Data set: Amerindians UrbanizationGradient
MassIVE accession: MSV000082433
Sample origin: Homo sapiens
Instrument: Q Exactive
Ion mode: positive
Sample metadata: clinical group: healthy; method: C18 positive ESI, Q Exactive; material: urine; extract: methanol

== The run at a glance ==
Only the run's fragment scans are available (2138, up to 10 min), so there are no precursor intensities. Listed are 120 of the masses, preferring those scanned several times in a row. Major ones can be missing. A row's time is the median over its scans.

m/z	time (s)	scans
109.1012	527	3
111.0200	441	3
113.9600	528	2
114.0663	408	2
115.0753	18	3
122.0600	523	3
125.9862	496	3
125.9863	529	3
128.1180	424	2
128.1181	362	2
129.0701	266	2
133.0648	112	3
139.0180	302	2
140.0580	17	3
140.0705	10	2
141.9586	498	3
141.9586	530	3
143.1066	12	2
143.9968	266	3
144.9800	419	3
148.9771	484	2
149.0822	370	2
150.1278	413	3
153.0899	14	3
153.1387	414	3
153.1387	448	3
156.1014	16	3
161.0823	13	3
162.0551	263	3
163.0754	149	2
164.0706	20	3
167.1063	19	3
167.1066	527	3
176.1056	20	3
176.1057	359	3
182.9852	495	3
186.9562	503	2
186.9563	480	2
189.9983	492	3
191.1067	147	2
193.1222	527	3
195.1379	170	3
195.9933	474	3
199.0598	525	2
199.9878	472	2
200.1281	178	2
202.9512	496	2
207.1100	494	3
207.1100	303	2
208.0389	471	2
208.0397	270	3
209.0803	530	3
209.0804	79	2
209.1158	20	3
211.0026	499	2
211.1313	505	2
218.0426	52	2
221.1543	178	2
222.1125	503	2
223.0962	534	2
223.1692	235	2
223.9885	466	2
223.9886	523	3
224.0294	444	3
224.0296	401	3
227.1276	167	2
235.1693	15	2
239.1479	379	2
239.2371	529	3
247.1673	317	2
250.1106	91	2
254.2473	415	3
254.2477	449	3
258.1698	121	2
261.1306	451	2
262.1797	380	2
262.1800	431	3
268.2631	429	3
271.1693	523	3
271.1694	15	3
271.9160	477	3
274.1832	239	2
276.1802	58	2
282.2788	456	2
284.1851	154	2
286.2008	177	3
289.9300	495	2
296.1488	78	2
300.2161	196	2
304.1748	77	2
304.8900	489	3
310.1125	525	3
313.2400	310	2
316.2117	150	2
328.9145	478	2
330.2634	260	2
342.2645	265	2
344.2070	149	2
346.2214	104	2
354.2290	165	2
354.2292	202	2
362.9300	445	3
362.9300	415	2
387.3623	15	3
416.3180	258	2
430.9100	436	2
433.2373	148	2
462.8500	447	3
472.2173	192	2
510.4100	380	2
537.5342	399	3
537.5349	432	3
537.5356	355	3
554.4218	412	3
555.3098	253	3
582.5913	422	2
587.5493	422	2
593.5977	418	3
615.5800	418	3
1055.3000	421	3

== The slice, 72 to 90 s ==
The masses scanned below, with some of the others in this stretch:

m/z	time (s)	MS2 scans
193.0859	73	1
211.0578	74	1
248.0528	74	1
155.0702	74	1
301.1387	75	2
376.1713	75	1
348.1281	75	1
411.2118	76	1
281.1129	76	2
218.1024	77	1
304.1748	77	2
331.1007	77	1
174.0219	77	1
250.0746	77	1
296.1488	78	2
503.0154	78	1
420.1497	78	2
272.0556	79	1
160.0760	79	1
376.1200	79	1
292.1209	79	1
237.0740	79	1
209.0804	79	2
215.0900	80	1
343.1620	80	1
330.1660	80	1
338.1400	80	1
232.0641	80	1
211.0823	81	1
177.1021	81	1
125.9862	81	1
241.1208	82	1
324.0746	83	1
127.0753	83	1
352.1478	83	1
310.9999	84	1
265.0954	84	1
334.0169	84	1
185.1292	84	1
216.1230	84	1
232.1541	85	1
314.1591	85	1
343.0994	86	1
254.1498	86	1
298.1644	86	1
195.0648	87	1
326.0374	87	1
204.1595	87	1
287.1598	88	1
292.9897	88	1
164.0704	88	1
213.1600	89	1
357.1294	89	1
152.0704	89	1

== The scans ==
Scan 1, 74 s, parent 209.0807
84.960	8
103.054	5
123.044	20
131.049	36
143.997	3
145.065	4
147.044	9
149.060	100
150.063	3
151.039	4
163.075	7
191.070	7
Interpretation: Peaks explained: 149.060 C9H9O2+, 131.049 C9H7O+, 123.044 C7H7O2+. Ion formula C11H13O4+; adduct and structure open.

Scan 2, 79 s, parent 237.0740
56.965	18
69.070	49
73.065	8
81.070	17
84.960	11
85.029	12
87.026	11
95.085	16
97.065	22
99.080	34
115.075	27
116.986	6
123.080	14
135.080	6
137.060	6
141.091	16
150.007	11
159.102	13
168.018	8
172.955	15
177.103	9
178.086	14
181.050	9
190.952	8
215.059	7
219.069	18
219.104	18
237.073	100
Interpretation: C10H14NaO5+; most likely C10H14O5 as [M+Na]+. No structure assigned. This scan alone may not settle the call.

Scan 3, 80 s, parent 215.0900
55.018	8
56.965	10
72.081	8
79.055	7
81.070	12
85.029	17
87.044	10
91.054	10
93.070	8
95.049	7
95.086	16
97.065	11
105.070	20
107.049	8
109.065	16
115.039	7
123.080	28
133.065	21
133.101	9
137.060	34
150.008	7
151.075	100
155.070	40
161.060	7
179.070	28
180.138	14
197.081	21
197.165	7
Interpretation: Assigned ions: 197.081 C10H13O4+, 179.070 C10H11O3+, 155.070 C8H11O3+, 151.075 C9H11O2+, 137.060 C8H9O2+, 123.080 C8H11O+. C10H15O5+; most likely C10H14O5 as [M+H]+. No structure assigned.

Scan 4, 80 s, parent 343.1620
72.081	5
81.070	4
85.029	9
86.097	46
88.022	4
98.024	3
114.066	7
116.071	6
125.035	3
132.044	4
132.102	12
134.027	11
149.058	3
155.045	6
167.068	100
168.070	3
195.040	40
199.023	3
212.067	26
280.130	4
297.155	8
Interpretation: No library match. Candidate ion formulas, none certain: C14H23N4O6+, score 0.42. By mass alone: 116.071 C5H10NO2+, 86.097 C5H12N+, 85.029 C4H5O2+. Possible markers: 86.097 (leucine or isoleucine immonium).

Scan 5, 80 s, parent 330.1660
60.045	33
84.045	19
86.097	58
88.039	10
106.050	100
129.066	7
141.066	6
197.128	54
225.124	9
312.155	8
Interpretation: Fragment formulas: 197.128 C10H17N2O2+, 106.050 C3H8NO3+, 86.097 C5H12N+, 60.045 C2H6NO+. Ion formula C14H24N3O6+; adduct and structure open.
Ranked candidates: Glu-Leu-Ser, CC(C)CC(NC(=O)C(N)CCC(=O)O)C(=O)NC(CO)C(=O)O as [M+H-H2O]+ 12%; CC(C)CC(NC(=O)C1CCC(=O)N1)C(=O)NC(CO)C(=O)O as [M+H]+ (in silico) 7%; Glu-Ile-Ser, CCC(C)C(NC(=O)C(N)CCC(=O)O)C(=O)NC(CO)C(=O)O as [M+H-H2O]+ 4%; not listed 77%

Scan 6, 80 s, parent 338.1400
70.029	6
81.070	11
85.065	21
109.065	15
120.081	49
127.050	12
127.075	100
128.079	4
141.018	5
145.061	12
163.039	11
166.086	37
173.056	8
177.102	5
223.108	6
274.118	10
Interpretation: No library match. Formula: undetermined. By mass alone: 145.061 C5H9N2O3+, 127.050 C5H7N2O2+, 120.081 C8H10N+, 81.070 C6H9+, 70.029 C3H4NO+. Possible markers: 120.081 (phenylalanine immonium).

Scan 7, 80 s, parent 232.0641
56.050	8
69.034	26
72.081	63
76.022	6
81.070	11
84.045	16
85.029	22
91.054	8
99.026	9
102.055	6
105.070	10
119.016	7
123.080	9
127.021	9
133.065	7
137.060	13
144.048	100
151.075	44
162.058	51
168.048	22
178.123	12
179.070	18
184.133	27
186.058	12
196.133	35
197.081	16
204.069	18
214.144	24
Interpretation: Assigned product ions: 162.058 C6H12NO2S+, 151.075 C9H11O2+, 144.048 C6H10NOS+, 85.029 C4H5O2+, 72.081 C4H10N+, 69.034 C4H5O+. Ion formula C9H14NO4S+; adduct and structure open.

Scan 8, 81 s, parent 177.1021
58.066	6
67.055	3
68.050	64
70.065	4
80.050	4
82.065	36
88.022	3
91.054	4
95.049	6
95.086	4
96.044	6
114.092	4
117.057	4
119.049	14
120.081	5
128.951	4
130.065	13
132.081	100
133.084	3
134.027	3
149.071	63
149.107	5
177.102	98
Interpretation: Fragment formulas: 132.081 C9H10N+, 68.050 C4H6N+. Tentative composition C10H13N2O+.

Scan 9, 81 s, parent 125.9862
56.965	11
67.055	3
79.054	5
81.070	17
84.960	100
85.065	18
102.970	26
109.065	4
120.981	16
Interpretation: Probably not a sample metabolite as such: calcium adduct ion, CaC3H4NO2+.

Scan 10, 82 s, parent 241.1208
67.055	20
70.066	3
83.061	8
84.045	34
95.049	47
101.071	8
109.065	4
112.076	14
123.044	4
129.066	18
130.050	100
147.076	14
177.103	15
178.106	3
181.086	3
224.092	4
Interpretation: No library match. Formula: undetermined. By mass alone: 83.061 C4H7N2+, 67.055 C5H7+.

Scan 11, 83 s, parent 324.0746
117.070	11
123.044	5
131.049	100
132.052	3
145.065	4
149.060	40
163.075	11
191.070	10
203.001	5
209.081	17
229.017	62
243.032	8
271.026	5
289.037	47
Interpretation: Assigned product ions: 229.017 C9H9O5S+, 131.049 C9H7O+. C11H18NO8S+; most likely C11H14O8S as [M+NH4]+. No structure assigned.
Ranked candidates for C11H14O8S [M+NH4]+: 4-hydroxy-5-(4-hydroxy-3-sulfooxyphenyl)pentanoic acid, O=C(O)CCC(O)Cc1ccc(O)c(OS(=O)(=O)O)c1 25%; 4-Hydroxy-5-(3',4'-dihydroxyphenyl)-valeric acid 4'-sulfate, O=C(O)CCC(O)Cc1ccc(OS(=O)(=O)O)c(O)c1 7%; 4-hydroxy-5-(dihydroxyphenyl)-valeric acid-O-sulphate, O=C(CCC(O)Cc1ccc(O)c(O)c1)OS(=O)(=O)O 3%; not listed 65%

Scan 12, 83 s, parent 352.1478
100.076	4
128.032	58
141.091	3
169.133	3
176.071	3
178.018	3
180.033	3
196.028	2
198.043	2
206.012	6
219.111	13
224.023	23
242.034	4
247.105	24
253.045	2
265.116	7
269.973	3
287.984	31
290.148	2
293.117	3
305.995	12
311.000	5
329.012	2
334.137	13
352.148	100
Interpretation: Assigned ions: 247.105 C11H16N2NaO3+, 128.032 C3H7NNaO3+. C14H23N3NaO6+; most likely C14H23N3O6 as [M+Na]+. No structure assigned.

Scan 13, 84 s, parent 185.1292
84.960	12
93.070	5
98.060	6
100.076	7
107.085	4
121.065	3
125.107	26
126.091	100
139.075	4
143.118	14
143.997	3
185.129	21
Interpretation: Assigned ions: 126.091 C7H12NO+, 125.107 C7H13N2+. Likely N-[3-(2-oxopyrrolidin-1-yl)propyl]acetamide, CC(=O)NCCCN1CCCC1=O (C9H16N2O2, [M+H]+). Class: Pyrrolidines.
Ranked candidates for C9H16N2O2 [M+H]+: N-[3-(2-oxopyrrolidin-1-yl)propyl]acetamide, CC(=O)NCCCN1CCCC1=O 71%; not listed 29%

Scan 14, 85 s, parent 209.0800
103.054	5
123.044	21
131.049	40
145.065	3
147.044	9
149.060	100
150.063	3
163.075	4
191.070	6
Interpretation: Fragments: 149.060 C9H9O2+, 131.049 C9H7O+, 123.044 C7H7O2+. Ion formula C11H13O4+; adduct and structure open.

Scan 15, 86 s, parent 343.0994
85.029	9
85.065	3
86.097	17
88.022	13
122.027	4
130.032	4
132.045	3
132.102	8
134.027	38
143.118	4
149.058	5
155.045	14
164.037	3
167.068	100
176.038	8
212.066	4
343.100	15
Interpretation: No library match. Candidate ion formulas, none certain: C10H20N6NaO2S2+, score 0.17; C11H23N2O6S2+, score 0.08. Neutral losses: C6H8O6 to 167.068. By mass alone: 155.045 C6H7N2O3+, 86.097 C5H12N+, 85.029 C4H5O2+.

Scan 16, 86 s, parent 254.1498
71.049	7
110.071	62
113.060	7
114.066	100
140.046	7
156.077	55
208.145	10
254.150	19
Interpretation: Peaks explained: 114.066 C4H8N3O+, 110.071 C5H8N3+. Likely 2-(hexanoylamino)-3-(1H-imidazol-5-yl)propanoic acid, CCCCCC(=O)NC(Cc1cnc[nH]1)C(=O)O or a close isomer (C12H19N3O3, [M+H]+).
Ranked candidates for C12H19N3O3 [M+H]+: 2-(hexanoylamino)-3-(1H-imidazol-5-yl)propanoic acid, CCCCCC(=O)NC(Cc1cnc[nH]1)C(=O)O 47%; His-C6:0, CCCCCC(=O)NC(Cc1ncc[nH]1)C(=O)O 5%; not listed 48%

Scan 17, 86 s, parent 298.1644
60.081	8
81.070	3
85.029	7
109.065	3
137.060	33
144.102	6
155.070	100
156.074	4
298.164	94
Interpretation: Assigned product ions: 155.070 C8H11O3+, 137.060 C8H9O2+. Ion formula C15H24NO5+; adduct and structure open.

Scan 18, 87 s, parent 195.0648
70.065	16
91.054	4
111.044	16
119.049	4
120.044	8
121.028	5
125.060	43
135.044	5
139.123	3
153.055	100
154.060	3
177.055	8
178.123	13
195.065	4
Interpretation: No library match. Formula: undetermined. Neutral losses: C2H2O to 153.055.

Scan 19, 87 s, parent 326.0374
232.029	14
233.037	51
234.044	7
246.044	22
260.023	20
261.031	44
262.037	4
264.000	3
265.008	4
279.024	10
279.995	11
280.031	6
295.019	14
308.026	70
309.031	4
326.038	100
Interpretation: Fragments: 308.026 C11H10N5O2S2+, 279.995 C9H6N5O2S2+, 260.023 C10H6N5O2S+, 246.044 C10H8N5OS+, 234.044 C9H8N5OS+, 232.029 C9H6N5OS+. Likely Urothion, CSc1c(C(O)CO)sc2nc3nc(N)[nH]c(=O)c3nc12 (C11H11N5O3S2, [M+H]+).
Ranked candidates for C11H11N5O3S2 [M+H]+: Urothion, CSc1c(C(O)CO)sc2nc3nc(N)[nH]c(=O)c3nc12 74%; not listed 26%

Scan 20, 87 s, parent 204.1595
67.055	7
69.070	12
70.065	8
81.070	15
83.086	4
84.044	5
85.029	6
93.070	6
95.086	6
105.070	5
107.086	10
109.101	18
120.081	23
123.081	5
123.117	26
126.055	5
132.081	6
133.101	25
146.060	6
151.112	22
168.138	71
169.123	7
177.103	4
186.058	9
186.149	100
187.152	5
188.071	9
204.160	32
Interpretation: Assigned ions: 186.149 C10H20NO2+, 168.138 C10H18NO+, 133.101 C10H13+, 123.117 C9H15+. C10H22NO3+; most likely C10H21NO3 as [M+H]+. No structure assigned.
Ranked candidates for C10H21NO3 [M+H]+: NCC(O)CCCCCCCC(=O)O (in silico) 7%; not listed 93%

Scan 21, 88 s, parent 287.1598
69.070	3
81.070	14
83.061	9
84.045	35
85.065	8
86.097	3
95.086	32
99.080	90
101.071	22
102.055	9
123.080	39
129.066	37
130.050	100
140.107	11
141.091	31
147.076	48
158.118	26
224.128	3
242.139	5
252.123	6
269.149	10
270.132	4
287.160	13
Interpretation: Fragments: 147.076 C5H11N2O3+, 130.050 C5H8NO3+, 99.080 C6H11O+. C13H23N2O5+; most likely C13H22N2O5 as [M+H]+. No structure assigned.

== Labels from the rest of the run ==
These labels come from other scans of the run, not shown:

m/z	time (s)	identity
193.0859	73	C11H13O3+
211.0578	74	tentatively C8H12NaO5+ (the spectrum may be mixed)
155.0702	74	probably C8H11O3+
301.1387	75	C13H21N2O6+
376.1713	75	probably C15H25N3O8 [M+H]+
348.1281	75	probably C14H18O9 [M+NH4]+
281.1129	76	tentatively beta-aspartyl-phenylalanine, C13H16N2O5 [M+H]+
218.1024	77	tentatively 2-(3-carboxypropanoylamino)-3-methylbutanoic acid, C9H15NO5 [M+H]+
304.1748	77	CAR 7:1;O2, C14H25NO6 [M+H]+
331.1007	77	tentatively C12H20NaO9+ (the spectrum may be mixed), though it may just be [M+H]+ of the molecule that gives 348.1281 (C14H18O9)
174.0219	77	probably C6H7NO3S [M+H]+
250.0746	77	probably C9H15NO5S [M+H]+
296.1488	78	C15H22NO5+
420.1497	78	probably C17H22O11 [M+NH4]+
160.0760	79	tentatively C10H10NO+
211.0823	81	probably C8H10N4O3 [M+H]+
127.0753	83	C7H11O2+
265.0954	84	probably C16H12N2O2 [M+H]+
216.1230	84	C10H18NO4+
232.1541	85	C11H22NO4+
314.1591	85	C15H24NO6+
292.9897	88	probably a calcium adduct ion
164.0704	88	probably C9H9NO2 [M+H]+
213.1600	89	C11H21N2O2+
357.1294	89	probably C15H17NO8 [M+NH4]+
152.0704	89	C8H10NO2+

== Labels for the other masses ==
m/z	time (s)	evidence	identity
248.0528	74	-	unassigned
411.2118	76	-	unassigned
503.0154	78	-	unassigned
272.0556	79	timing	probably [M+Na]+ of the molecule that gives 250.0746 (C9H15NO5S)
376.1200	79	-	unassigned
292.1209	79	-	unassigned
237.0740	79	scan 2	probably C10H14O5 [M+Na]+
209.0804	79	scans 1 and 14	C11H13O4+
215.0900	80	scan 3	probably C10H14O5 [M+H]+
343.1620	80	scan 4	unassigned
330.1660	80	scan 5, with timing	probably [M+H]+ of the molecule that gives 352.1478 (C14H23N3O6)
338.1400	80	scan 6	unassigned
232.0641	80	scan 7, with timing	probably [M+H-H2O]+ of the molecule that gives 250.0746 (C9H15NO5S)
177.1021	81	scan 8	tentatively C10H13N2O+
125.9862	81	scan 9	probably a calcium adduct ion
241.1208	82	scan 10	unassigned
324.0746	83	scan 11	probably C11H14O8S [M+NH4]+
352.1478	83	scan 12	probably C14H23N3O6 [M+Na]+
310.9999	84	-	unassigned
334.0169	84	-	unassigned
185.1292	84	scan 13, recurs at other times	likely N-[3-(2-oxopyrrolidin-1-yl)propyl]acetamide, C9H16N2O2 [M+H]+ (perhaps background, or a peak's tail)
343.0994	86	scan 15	unassigned
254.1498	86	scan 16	likely 2-(hexanoylamino)-3-(1H-imidazol-5-yl)propanoic acid or an isomer, C12H19N3O3 [M+H]+
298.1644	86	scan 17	C15H24NO5+
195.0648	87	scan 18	unassigned
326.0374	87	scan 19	likely Urothion, C11H11N5O3S2 [M+H]+
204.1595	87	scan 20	probably C10H21NO3 [M+H]+
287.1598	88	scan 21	probably C13H22N2O5 [M+H]+

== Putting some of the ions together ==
- At 77 s, 3 masses probably come from one molecule, C9H15NO5S: 250.0746 [M+H]+, 272.0556 [M+Na]+ and 232.0641 [M+H-H2O]+.
- At 83 s, 2 masses probably come from one molecule, C14H23N3O6: 352.1478 [M+Na]+ and 330.1660 [M+H]+.